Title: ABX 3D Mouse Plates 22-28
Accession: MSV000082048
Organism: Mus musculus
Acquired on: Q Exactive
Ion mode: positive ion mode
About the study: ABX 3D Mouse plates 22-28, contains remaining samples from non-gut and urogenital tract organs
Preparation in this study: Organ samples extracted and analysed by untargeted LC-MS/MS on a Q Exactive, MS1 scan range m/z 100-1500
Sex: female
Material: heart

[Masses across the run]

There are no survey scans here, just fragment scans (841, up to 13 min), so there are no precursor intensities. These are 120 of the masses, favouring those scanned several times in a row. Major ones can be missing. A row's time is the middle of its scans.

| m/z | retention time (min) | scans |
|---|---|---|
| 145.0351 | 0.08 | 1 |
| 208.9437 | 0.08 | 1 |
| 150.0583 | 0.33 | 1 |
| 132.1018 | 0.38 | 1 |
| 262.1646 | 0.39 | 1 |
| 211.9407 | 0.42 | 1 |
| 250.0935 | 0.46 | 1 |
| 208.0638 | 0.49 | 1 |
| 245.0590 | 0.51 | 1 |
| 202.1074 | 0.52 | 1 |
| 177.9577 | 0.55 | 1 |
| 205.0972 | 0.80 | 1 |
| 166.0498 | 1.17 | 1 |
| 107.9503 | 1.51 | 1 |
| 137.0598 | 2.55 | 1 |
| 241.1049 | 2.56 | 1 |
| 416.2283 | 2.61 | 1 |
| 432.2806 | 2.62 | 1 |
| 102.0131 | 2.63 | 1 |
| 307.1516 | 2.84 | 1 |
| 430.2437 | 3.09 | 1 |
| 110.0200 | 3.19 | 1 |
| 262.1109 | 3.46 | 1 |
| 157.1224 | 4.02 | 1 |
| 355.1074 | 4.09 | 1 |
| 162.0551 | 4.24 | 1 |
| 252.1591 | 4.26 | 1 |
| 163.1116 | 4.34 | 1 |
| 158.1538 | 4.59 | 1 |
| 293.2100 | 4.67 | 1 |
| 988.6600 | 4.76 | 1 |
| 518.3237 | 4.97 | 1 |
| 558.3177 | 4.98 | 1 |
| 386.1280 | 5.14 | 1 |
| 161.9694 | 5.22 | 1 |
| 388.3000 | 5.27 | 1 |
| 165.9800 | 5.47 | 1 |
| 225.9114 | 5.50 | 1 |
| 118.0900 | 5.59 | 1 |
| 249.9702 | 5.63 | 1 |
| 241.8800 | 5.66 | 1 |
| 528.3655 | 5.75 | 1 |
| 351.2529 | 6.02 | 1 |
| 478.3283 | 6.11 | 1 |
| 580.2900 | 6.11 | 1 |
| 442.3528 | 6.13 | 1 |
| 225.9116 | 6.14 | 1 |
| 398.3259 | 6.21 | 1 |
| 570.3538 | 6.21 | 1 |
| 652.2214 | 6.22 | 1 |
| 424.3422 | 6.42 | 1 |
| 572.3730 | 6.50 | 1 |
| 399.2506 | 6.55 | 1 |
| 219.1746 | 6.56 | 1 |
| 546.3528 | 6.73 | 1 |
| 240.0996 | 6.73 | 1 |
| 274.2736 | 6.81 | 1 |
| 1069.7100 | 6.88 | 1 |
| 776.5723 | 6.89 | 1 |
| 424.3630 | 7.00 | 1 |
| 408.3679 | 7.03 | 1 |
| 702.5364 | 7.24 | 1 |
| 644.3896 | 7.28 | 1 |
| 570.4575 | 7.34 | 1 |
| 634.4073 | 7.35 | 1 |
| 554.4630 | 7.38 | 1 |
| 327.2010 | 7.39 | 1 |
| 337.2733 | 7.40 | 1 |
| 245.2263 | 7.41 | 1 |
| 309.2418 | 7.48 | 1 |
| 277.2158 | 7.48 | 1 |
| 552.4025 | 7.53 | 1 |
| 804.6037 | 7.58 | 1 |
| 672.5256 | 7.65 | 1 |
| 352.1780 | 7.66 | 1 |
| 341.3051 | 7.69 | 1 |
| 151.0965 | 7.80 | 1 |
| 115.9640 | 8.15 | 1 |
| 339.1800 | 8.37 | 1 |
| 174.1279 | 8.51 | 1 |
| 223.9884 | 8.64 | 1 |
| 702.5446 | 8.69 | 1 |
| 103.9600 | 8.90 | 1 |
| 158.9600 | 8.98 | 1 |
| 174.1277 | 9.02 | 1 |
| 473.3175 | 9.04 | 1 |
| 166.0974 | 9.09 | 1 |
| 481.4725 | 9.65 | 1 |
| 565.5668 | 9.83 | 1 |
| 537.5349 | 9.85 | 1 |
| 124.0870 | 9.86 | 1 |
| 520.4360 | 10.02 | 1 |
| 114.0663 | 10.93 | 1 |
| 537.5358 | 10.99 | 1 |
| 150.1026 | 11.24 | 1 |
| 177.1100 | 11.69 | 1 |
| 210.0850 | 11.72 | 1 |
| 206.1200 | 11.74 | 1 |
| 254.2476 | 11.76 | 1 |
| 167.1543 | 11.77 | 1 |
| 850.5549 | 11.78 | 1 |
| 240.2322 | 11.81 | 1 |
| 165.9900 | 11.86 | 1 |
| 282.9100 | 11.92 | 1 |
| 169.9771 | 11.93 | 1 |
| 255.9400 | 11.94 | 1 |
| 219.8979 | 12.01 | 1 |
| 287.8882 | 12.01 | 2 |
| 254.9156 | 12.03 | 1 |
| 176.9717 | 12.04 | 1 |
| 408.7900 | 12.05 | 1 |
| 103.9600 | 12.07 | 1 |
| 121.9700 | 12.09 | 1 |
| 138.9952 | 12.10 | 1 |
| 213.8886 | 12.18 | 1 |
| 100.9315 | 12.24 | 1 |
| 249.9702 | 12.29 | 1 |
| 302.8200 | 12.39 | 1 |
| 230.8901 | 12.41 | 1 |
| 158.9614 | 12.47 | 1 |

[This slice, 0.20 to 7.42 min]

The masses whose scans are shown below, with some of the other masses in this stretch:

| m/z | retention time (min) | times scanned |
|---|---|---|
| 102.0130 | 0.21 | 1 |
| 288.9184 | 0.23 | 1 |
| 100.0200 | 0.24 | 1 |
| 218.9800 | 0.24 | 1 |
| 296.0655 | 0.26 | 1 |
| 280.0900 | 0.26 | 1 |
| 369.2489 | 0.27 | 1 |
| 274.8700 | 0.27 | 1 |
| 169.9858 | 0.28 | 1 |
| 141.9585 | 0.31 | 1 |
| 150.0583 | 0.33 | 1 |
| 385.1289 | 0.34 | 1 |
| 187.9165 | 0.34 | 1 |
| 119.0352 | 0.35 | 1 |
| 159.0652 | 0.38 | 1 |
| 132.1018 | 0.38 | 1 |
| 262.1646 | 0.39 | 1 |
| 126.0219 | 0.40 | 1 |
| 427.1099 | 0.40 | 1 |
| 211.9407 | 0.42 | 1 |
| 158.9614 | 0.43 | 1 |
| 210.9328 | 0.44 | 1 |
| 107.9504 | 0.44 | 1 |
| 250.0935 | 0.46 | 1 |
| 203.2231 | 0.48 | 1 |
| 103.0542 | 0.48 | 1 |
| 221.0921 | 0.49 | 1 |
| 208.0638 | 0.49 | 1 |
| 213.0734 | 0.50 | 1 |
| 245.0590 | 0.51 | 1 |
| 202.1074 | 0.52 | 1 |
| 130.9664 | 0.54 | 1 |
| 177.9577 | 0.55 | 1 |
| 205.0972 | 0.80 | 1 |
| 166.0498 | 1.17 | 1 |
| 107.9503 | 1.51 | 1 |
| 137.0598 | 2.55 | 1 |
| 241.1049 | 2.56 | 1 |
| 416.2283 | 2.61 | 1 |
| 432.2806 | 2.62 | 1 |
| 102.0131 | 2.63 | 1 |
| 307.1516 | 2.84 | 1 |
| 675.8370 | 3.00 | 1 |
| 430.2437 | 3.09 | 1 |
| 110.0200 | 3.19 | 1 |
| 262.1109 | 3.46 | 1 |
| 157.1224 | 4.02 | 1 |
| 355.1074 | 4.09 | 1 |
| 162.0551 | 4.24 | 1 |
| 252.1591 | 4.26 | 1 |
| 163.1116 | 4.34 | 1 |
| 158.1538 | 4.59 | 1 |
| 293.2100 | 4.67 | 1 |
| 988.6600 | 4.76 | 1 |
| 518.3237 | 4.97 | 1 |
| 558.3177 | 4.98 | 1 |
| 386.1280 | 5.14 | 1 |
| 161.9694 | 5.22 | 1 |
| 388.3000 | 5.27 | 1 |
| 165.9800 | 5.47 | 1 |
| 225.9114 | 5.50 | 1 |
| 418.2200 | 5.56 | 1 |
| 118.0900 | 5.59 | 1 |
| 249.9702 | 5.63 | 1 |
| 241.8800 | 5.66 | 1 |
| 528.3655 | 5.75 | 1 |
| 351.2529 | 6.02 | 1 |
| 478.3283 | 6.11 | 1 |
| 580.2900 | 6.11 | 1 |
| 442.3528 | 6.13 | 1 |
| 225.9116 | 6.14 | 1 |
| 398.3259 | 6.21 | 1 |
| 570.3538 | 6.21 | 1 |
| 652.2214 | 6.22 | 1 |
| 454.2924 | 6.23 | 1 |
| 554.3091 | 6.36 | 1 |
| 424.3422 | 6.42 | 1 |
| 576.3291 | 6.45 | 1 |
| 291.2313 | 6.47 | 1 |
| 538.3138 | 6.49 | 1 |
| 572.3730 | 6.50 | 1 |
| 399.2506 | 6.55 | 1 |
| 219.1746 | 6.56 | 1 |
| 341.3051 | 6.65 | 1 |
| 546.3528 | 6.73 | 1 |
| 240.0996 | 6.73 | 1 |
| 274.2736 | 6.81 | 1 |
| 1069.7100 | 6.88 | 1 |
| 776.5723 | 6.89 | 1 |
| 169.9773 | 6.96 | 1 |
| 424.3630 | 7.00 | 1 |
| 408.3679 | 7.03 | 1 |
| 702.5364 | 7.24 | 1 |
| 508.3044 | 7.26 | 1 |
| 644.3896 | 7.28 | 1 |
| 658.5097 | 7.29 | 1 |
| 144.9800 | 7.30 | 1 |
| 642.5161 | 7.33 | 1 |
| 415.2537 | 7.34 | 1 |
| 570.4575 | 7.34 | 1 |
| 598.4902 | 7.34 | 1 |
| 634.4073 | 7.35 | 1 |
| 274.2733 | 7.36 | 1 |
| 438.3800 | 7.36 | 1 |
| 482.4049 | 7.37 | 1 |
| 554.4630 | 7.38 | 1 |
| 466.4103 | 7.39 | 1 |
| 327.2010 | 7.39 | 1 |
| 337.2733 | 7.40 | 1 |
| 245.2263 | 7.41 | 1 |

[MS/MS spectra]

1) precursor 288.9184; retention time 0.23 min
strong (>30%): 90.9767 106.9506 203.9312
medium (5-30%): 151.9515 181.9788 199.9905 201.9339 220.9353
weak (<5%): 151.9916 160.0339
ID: Likely inorganic or metal-containing ion.

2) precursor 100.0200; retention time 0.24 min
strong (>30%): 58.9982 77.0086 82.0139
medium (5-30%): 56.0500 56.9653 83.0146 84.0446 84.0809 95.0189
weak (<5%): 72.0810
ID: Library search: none. No confident formula.

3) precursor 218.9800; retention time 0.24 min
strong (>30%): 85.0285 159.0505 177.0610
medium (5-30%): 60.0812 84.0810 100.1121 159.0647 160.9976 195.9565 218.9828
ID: Likely inorganic or metal-containing ion. A better scan would help confirm this.

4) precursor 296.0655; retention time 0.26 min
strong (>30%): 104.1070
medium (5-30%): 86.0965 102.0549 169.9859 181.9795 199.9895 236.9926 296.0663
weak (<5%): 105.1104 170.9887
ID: Likely Glycero-3-phosphocholine, C[N+](C)(C)CCOP(=O)([O-])OCC(O)CO (C8H20NO6P, [M+K]+). Class: Glycerophospholipids.
Structure candidates for C8H20NO6P [M+K]+, most likely first: Glycero-3-phosphocholine, C[N+](C)(C)CCOP(=O)([O-])OCC(O)CO, p=0.82 | something else, p=0.18
Assigned peaks: 296.0663 C8H20KNO6P+ precursor | 236.9926 C5H11KO6P+ (*CCOP(=O)([O-])OCC(O)CO) | 104.1070 C5H14NO+ choline | 102.0549 C4H8NO2+ | 86.0965 C5H12N+

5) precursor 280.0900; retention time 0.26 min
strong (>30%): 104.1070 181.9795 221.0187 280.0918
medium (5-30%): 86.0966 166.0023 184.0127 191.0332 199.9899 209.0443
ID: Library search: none. No confident formula. By mass alone: 86.0966 C5H12N+.

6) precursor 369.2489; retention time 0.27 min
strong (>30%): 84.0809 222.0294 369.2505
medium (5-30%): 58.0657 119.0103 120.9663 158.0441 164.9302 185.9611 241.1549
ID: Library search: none. No confident formula. By mass alone: 84.0809 C5H10N+, 58.0657 C3H8N+.

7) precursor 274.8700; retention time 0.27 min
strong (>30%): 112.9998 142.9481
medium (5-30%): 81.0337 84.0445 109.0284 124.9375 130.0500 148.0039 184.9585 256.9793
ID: Likely inorganic or metal-containing ion. A better scan would help confirm this.

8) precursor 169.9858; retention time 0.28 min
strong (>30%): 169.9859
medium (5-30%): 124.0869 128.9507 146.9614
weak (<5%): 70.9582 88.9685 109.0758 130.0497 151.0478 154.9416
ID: Likely inorganic or metal-containing ion.

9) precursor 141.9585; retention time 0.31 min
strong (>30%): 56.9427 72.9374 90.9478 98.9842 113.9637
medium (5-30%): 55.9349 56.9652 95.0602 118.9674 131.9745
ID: Likely inorganic or metal-containing ion.

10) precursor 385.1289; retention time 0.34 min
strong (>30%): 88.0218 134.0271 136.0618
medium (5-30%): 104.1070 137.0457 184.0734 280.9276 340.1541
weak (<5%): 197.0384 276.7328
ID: Likely S-adenosylhomocysteine, Nc1ncnc2c1ncn2C1OC(CSCCC(N)C(=O)O)C(O)C1O (C14H20N6O5S, [M+H]+). Class: 5'-deoxyribonucleosides.
Structure candidates for C14H20N6O5S [M+H]+, most likely first: S-adenosylhomocysteine, Nc1ncnc2c1ncn2C1OC(CSCCC(N)C(=O)O)C(O)C1O, p=0.90 | something else, p=0.10
Assigned peaks: 197.0384 C8H9N2O2S+ | 137.0457 C5H5N4O+ | 136.0618 C5H6N5+ protonated adenine | 134.0271 C4H8NO2S+ (*SCCC(N)C(=O)O) | 104.1070 C5H14NO+ | 88.0218 C3H6NS+

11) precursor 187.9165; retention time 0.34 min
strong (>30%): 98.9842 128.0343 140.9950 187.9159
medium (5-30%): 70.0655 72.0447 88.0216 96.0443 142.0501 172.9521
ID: Likely inorganic or metal-containing ion. A better scan would help confirm this.

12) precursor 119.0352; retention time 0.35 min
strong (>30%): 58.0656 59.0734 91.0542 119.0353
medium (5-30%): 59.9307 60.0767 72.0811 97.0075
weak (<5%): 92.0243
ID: Ion formula probably C5H3N4+. Another ion of the same compound would help confirm this.

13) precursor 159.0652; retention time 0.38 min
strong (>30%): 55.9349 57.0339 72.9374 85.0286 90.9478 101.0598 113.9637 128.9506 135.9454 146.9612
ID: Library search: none. No confident formula. By mass alone: 101.0598 C5H9O2+, 85.0286 C4H5O2+, 57.0339 C3H5O+.

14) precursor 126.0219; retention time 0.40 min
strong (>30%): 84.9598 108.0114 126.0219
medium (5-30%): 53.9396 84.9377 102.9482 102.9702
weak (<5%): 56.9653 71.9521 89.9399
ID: The ion is C2H8NO3S+. Much of the strong signal is not assigned to this ion.

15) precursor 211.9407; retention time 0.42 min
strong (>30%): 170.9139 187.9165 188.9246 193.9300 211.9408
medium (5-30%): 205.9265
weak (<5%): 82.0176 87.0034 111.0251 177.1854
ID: Likely inorganic or metal-containing ion.

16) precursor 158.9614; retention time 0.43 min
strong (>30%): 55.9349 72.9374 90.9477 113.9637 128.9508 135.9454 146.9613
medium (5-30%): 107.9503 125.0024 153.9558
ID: Likely salt cluster ion.

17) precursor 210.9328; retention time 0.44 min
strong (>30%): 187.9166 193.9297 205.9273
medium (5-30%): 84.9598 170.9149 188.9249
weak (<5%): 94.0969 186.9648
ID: Likely inorganic or metal-containing ion.

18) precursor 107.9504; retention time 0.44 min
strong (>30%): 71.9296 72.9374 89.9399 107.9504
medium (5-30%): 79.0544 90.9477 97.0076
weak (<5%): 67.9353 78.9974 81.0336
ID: Likely inorganic or metal-containing ion.

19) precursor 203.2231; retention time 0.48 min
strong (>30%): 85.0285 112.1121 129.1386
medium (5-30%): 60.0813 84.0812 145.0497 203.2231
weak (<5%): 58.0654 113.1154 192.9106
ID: C10H26N4, seen as [M+H]+; assigned to Spermine, NCCCNCCCCNCCCN. Much of the strong signal is not assigned to this ion.

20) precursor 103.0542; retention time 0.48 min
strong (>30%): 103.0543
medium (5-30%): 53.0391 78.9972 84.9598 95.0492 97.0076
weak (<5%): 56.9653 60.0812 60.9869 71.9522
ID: The ion is C8H7+. A better scan would help confirm this.

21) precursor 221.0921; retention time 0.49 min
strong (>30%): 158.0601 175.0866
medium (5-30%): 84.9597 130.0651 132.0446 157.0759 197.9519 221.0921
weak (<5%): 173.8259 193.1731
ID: [M+H]+ of C11H12N2O3; best candidate, uncertain: Oxindolylalanine, NC(CC1C(=O)Nc2ccccc21)C(=O)O.
Structure candidates for C11H12N2O3 [M+H]+, most likely first: Oxindolylalanine, NC(CC1C(=O)Nc2ccccc21)C(=O)O, p=0.65 | O=C(O)C1CC2c3ccccc3NOC2N1, p=0.06 | something else, p=0.29
Assigned peaks: 221.0921 C11H13N2O3+ precursor | 175.0866 C10H11N2O+ | 158.0601 C10H8NO+ | 157.0759 C10H9N2+ | 132.0446 C8H6NO+ | 130.0651 C9H8N+

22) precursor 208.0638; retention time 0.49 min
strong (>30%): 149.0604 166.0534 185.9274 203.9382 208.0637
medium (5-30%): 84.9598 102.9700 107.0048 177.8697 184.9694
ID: Ion formula probably C7H14NO4S+. Another ion of the same compound would help confirm this.

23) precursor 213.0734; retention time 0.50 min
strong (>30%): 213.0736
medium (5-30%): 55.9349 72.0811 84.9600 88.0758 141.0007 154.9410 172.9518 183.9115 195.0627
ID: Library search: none. No confident formula. Losses from the precursor: H2O to 195.0627.

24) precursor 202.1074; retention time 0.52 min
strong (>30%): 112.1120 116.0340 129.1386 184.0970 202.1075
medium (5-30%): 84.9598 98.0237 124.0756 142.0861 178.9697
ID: Likely pantothenic acid, CC(C)(CO)C(O)C(=O)NCCC(=O)O (C9H17NO5, [M+H-H2O]+). Class: Organooxygen compounds.
Structure candidates for C9H17NO5 [M+H-H2O]+, most likely first: pantothenic acid, CC(C)(CO)C(O)C(=O)NCCC(=O)O, p=0.84 | something else, p=0.16
Assigned peaks: 202.1075 C9H16NO4+ precursor | 184.0970 C9H14NO3+ | 142.0861 C7H12NO2+ | 124.0756 C7H10NO+ | 116.0340 C4H6NO3+ (*C(=O)NCCC(=O)O) | 112.1120 C7H14N+ | 98.0237 C4H4NO2+

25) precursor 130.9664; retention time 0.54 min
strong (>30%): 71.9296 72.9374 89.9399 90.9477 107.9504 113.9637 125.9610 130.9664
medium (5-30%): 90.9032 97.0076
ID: Reads as iron adduct ion (FeC2H5NO2+).

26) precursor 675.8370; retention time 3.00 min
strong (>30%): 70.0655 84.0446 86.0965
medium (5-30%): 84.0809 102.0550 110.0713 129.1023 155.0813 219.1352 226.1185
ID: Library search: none. No confident formula. By mass alone: 129.1023 C6H13N2O+, 110.0713 C5H8N3+, 102.0550 C4H8NO2+, 86.0965 C5H12N+, 84.0809 C5H10N+, 84.0446 C4H6NO+, 70.0655 C4H8N+.

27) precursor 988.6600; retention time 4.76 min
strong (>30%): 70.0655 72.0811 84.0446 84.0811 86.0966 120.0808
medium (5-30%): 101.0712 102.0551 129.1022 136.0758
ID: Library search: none. No confident formula. By mass alone: 136.0758 C8H10NO+, 129.1022 C6H13N2O+, 120.0808 C8H10N+, 102.0551 C4H8NO2+, 101.0712 C4H9N2O+, 86.0966 C5H12N+, 84.0811 C5H10N+, 84.0446 C4H6NO+, 72.0811 C4H10N+, 70.0655 C4H8N+.

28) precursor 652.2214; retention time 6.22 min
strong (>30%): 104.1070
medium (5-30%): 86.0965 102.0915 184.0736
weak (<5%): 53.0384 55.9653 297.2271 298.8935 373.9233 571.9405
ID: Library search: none. No confident formula. By mass alone: 104.1070 C5H14NO+, 102.0915 C5H12NO+, 86.0965 C5H12N+.

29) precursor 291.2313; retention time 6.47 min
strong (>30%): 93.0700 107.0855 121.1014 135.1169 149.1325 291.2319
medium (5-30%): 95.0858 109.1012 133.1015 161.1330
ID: The ion is C19H31O2+. Class: Fatty Acyls.
Assigned peaks: 291.2319 C19H31O2+ precursor | 161.1330 C12H17+ | 149.1325 C11H17+ | 135.1169 C10H15+ | 133.1015 C10H13+ | 121.1014 C9H13+ | 109.1012 C8H13+ | 107.0855 C8H11+ | 95.0858 C7H11+ | 93.0700 C7H9+

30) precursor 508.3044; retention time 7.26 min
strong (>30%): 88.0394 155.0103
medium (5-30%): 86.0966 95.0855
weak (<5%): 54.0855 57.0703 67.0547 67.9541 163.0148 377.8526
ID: Ion formula probably C24H47NO8P+. Class: Glycerophospholipids.
Assigned peaks: 163.0148 C5H8O4P+ | 155.0103 C3H8O5P+ | 95.0855 C7H11+ | 88.0394 C3H6NO2+ | 86.0966 C5H12N+ | 67.0547 C5H7+

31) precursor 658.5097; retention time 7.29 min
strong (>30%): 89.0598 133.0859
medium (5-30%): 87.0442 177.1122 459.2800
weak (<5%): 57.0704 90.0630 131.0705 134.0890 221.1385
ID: Likely formula C33H68O11 ([M+NH4]+, ion C33H72NO11+). Class: Organooxygen compounds.
Structure candidates for C33H68O11 [M+NH4]+, most likely first: C13-Alcohol-10-ethoxylate, CCCCCCCCCCCCCOCCOCCOCCOCCOCCOCCOCCOCCOCCOCCO, p=0.23 | CCCCCCCCCCCC(C)OCCOCCOCCOCCOCCOCCOCCOCCOCCOCCO, p=0.20 | CC(C)CCCCCCCCCCOCCOCCOCCOCCOCCOCCOCCOCCOCCOCCO, p=0.05 | something else, p=0.52
Assigned peaks: 459.2800 C20H43O11+ | 177.1122 C8H17O4+ | 133.0859 C6H13O3+ | 89.0598 C4H9O2+ | 87.0442 C4H7O2+

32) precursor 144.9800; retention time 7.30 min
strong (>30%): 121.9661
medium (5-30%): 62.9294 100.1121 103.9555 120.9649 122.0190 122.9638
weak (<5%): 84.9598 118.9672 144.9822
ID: Likely inorganic or metal-containing ion.

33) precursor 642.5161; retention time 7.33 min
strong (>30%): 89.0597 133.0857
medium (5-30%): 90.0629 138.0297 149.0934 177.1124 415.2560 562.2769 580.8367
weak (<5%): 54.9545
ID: Likely formula C33H68O10 ([M+NH4]+, ion C33H72NO10+).
Structure candidates for C33H68O10 [M+NH4]+, most likely first: CCCCCCCCCCCCCCCOCCOCCOCCOCCOCCOCCOCCOCCOCCO, p=0.46 | CCCCCCCCCCCCCC(C)OCCOCCOCCOCCOCCOCCOCCOCCOCCO (in silico), p=0.03 | something else, p=0.51
Assigned peaks: 177.1124 C8H17O4+ | 133.0857 C6H13O3+ | 89.0597 C4H9O2+

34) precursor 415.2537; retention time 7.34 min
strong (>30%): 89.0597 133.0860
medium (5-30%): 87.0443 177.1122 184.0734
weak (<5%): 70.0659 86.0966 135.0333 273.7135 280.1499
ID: [M+H]+ of C18H38O10; best candidate, uncertain: Nonaethylene glycol, OCCOCCOCCOCCOCCOCCOCCOCCOCCO. Class: Organooxygen compounds.
Structure candidates for C18H38O10 [M+H]+, most likely first: Nonaethylene glycol, OCCOCCOCCOCCOCCOCCOCCOCCOCCO, p=0.67 | something else, p=0.33
Assigned peaks: 177.1122 C8H17O4+ | 133.0860 C6H13O3+ | 89.0597 C4H9O2+ | 87.0443 C4H7O2+

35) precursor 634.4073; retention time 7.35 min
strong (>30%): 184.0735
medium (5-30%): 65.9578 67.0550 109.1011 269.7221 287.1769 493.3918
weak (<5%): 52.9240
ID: Ion formula probably C32H61NO9P+. Class: Glycerophospholipids.
Assigned peaks: 287.1769 C15H28O3P+ | 184.0735 C5H15NO4P+ | 109.1011 C8H13+ | 67.0550 C5H7+

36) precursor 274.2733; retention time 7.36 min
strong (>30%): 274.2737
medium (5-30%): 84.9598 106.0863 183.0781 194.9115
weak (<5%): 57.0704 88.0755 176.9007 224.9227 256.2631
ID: Ion formula probably C16H36NO2+. A better scan would help confirm this.

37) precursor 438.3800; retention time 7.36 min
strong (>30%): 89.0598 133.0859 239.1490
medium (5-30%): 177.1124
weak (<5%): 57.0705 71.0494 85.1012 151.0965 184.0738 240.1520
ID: Likely formula C23H48O6 ([M+NH4]+, ion C23H52NO6+). Class: Organooxygen compounds.
Structure candidates for C23H48O6 [M+NH4]+, most likely first: 2-[2-[2-[2-(2-tridecoxyethoxy)ethoxy]ethoxy]ethoxy]ethanol, CCCCCCCCCCCCCOCCOCCOCCOCCOCCO, p=0.13 | CCCCCCCCCCCC(C)OCCOCCOCCOCCOCCO (in silico), p=0.08 | CCCCCCCC(CCCCC)OCCOCCOCCOCCOCCO, p=0.03 | something else, p=0.76
Assigned peaks: 239.1490 C10H23O6+

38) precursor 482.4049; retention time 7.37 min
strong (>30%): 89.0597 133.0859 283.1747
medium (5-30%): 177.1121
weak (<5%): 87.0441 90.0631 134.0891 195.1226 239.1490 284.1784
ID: Likely formula C25H52O7 ([M+NH4]+, ion C25H56NO7+). Class: Organooxygen compounds.
Structure candidates for C25H52O7 [M+NH4]+, most likely first: CCCCCCCCCCCCCOCCOCCOCCOCCOCCOCCO, p=0.27 | CCCCCCCCCCCC(C)OCCOCCOCCOCCOCCOCCO (in silico), p=0.08 | something else, p=0.65
Assigned peaks: 283.1747 C12H27O7+

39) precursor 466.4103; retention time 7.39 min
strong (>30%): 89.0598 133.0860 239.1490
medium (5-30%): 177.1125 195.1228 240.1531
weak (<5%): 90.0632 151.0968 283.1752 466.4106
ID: Likely formula C25H52O6 ([M+NH4]+, ion C25H56NO6+).
Structure candidates for C25H52O6 [M+NH4]+, most likely first: CCCCCCCCCCCCCCCOCCOCCOCCOCCOCCO, p=0.29 | CCCCCCCCCCCCCC(C)OCCOCCOCCOCCOCCO (in silico), p=0.06 | something else, p=0.65
Assigned peaks: 466.4106 C25H56NO6+ precursor | 239.1490 C10H23O6+ | 195.1228 C8H19O5+ | 151.0968 C6H15O4+

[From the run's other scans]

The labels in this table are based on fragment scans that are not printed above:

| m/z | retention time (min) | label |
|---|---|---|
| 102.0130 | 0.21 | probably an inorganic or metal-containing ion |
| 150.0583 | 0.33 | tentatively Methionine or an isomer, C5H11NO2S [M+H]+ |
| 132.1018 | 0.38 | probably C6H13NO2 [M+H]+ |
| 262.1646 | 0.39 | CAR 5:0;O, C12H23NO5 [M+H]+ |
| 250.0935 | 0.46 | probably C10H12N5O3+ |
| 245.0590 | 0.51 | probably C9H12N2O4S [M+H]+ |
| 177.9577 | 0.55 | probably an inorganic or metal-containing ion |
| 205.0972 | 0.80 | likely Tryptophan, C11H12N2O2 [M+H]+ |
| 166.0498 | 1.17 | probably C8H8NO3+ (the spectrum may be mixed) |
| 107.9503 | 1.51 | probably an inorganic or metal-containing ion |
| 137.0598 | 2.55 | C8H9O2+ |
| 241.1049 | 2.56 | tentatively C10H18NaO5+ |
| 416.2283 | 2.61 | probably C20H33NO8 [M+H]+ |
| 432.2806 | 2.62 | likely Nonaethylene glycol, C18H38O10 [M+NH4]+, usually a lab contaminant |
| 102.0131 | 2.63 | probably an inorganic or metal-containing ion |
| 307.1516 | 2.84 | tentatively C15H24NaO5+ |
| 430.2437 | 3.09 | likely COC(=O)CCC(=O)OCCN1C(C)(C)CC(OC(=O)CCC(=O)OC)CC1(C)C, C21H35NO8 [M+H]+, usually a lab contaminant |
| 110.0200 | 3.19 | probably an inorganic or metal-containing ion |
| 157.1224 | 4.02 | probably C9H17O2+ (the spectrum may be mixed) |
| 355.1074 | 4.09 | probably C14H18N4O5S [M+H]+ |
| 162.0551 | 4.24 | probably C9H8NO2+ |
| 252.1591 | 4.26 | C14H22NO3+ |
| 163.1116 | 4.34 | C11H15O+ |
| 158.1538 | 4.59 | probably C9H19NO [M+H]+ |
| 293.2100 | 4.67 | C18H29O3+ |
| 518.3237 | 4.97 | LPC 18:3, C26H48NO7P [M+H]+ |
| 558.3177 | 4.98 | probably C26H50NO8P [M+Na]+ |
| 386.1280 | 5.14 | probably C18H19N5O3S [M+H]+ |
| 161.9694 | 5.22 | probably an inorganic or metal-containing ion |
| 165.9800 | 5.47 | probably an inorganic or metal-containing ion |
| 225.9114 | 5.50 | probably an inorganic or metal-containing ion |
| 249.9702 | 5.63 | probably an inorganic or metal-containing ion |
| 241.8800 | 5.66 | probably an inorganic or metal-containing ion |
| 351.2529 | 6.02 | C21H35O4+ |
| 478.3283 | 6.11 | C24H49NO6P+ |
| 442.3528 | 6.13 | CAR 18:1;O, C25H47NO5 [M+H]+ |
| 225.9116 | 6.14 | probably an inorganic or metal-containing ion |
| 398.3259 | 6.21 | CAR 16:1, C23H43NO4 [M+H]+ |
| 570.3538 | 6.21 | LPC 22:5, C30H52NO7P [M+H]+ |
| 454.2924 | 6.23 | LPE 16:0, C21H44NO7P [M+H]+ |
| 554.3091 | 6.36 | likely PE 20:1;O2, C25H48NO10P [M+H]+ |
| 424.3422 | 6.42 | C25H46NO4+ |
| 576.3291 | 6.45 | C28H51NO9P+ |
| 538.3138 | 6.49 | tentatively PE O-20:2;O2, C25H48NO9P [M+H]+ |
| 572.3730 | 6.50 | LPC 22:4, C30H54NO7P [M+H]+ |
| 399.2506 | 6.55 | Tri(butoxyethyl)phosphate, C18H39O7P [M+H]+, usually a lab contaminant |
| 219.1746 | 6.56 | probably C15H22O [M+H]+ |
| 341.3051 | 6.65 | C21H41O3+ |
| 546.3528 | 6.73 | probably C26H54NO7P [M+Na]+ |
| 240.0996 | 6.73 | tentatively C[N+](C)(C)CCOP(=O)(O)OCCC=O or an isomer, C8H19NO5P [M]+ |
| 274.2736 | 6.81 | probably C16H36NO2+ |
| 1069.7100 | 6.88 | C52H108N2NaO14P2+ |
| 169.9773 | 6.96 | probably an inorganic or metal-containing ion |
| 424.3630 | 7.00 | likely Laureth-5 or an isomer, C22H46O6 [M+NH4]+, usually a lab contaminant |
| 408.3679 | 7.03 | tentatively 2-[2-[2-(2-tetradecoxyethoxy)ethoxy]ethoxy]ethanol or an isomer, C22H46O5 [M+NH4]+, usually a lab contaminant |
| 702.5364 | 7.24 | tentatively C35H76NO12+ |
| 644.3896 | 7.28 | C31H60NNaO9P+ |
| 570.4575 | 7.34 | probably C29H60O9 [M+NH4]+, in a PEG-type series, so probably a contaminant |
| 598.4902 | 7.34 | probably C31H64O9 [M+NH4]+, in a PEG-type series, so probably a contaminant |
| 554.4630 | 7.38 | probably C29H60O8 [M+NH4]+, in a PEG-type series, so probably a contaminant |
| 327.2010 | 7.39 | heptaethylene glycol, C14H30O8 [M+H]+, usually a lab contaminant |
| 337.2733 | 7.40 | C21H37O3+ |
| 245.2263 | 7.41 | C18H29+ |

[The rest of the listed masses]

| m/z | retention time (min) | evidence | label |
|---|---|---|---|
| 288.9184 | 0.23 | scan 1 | probably an inorganic or metal-containing ion |
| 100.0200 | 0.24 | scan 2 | not assigned |
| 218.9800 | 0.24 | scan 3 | probably an inorganic or metal-containing ion |
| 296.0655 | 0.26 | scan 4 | likely Glycero-3-phosphocholine, C8H20NO6P [M+K]+ |
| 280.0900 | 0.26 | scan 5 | not assigned |
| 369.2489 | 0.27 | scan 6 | not assigned |
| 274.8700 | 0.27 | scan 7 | probably an inorganic or metal-containing ion |
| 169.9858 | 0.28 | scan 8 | probably an inorganic or metal-containing ion |
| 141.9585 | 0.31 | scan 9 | probably an inorganic or metal-containing ion |
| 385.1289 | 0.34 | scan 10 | likely S-adenosylhomocysteine, C14H20N6O5S [M+H]+ |
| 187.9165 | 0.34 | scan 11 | probably an inorganic or metal-containing ion |
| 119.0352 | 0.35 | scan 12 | tentatively C5H3N4+ |
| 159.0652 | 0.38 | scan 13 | not assigned |
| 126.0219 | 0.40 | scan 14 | probably C2H8NO3S+ (the spectrum may be mixed) |
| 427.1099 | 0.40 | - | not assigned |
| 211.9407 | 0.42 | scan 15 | probably an inorganic or metal-containing ion |
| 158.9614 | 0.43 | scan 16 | probably a salt cluster ion |
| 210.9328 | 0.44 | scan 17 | probably an inorganic or metal-containing ion |
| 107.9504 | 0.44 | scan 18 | probably an inorganic or metal-containing ion |
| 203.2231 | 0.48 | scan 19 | likely Spermine, C10H26N4 [M+H]+ (the spectrum may be mixed) |
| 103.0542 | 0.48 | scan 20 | probably C8H7+ |
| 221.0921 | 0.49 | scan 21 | tentatively Oxindolylalanine, C11H12N2O3 [M+H]+ |
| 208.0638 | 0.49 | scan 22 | tentatively C7H14NO4S+ |
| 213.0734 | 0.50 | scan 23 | not assigned |
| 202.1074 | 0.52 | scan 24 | likely pantothenic acid, C9H17NO5 [M+H-H2O]+ |
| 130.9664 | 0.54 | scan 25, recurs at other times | probably an iron adduct ion (perhaps background, or a peak's tail) |
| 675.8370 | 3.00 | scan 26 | not assigned |
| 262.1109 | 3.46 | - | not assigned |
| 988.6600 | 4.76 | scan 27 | not assigned |
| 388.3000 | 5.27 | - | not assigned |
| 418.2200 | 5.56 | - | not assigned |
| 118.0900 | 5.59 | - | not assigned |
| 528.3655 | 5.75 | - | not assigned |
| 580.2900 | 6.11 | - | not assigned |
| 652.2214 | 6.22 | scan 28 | not assigned |
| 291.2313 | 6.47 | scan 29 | C19H31O2+ |
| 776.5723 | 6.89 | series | likely a PEG-type polymer or detergent, in a series with steps of C2H4O |
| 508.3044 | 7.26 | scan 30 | tentatively C24H47NO8P+ |
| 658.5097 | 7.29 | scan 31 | probably C33H68O11 [M+NH4]+ |
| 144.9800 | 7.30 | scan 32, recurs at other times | probably an inorganic or metal-containing ion (perhaps background, or a peak's tail) |
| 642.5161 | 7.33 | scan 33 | probably C33H68O10 [M+NH4]+, in a PEG-type series, so probably a contaminant |
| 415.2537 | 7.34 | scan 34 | tentatively Nonaethylene glycol, C18H38O10 [M+H]+, usually a lab contaminant |
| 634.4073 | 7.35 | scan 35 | tentatively C32H61NO9P+ |
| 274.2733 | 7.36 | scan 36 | tentatively C16H36NO2+ |
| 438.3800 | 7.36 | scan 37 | probably C23H48O6 [M+NH4]+, in a PEG-type series, so probably a contaminant |
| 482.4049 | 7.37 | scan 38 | probably C25H52O7 [M+NH4]+, in a PEG-type series, so probably a contaminant |
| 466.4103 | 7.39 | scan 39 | probably C25H52O6 [M+NH4]+, in a PEG-type series, so probably a contaminant |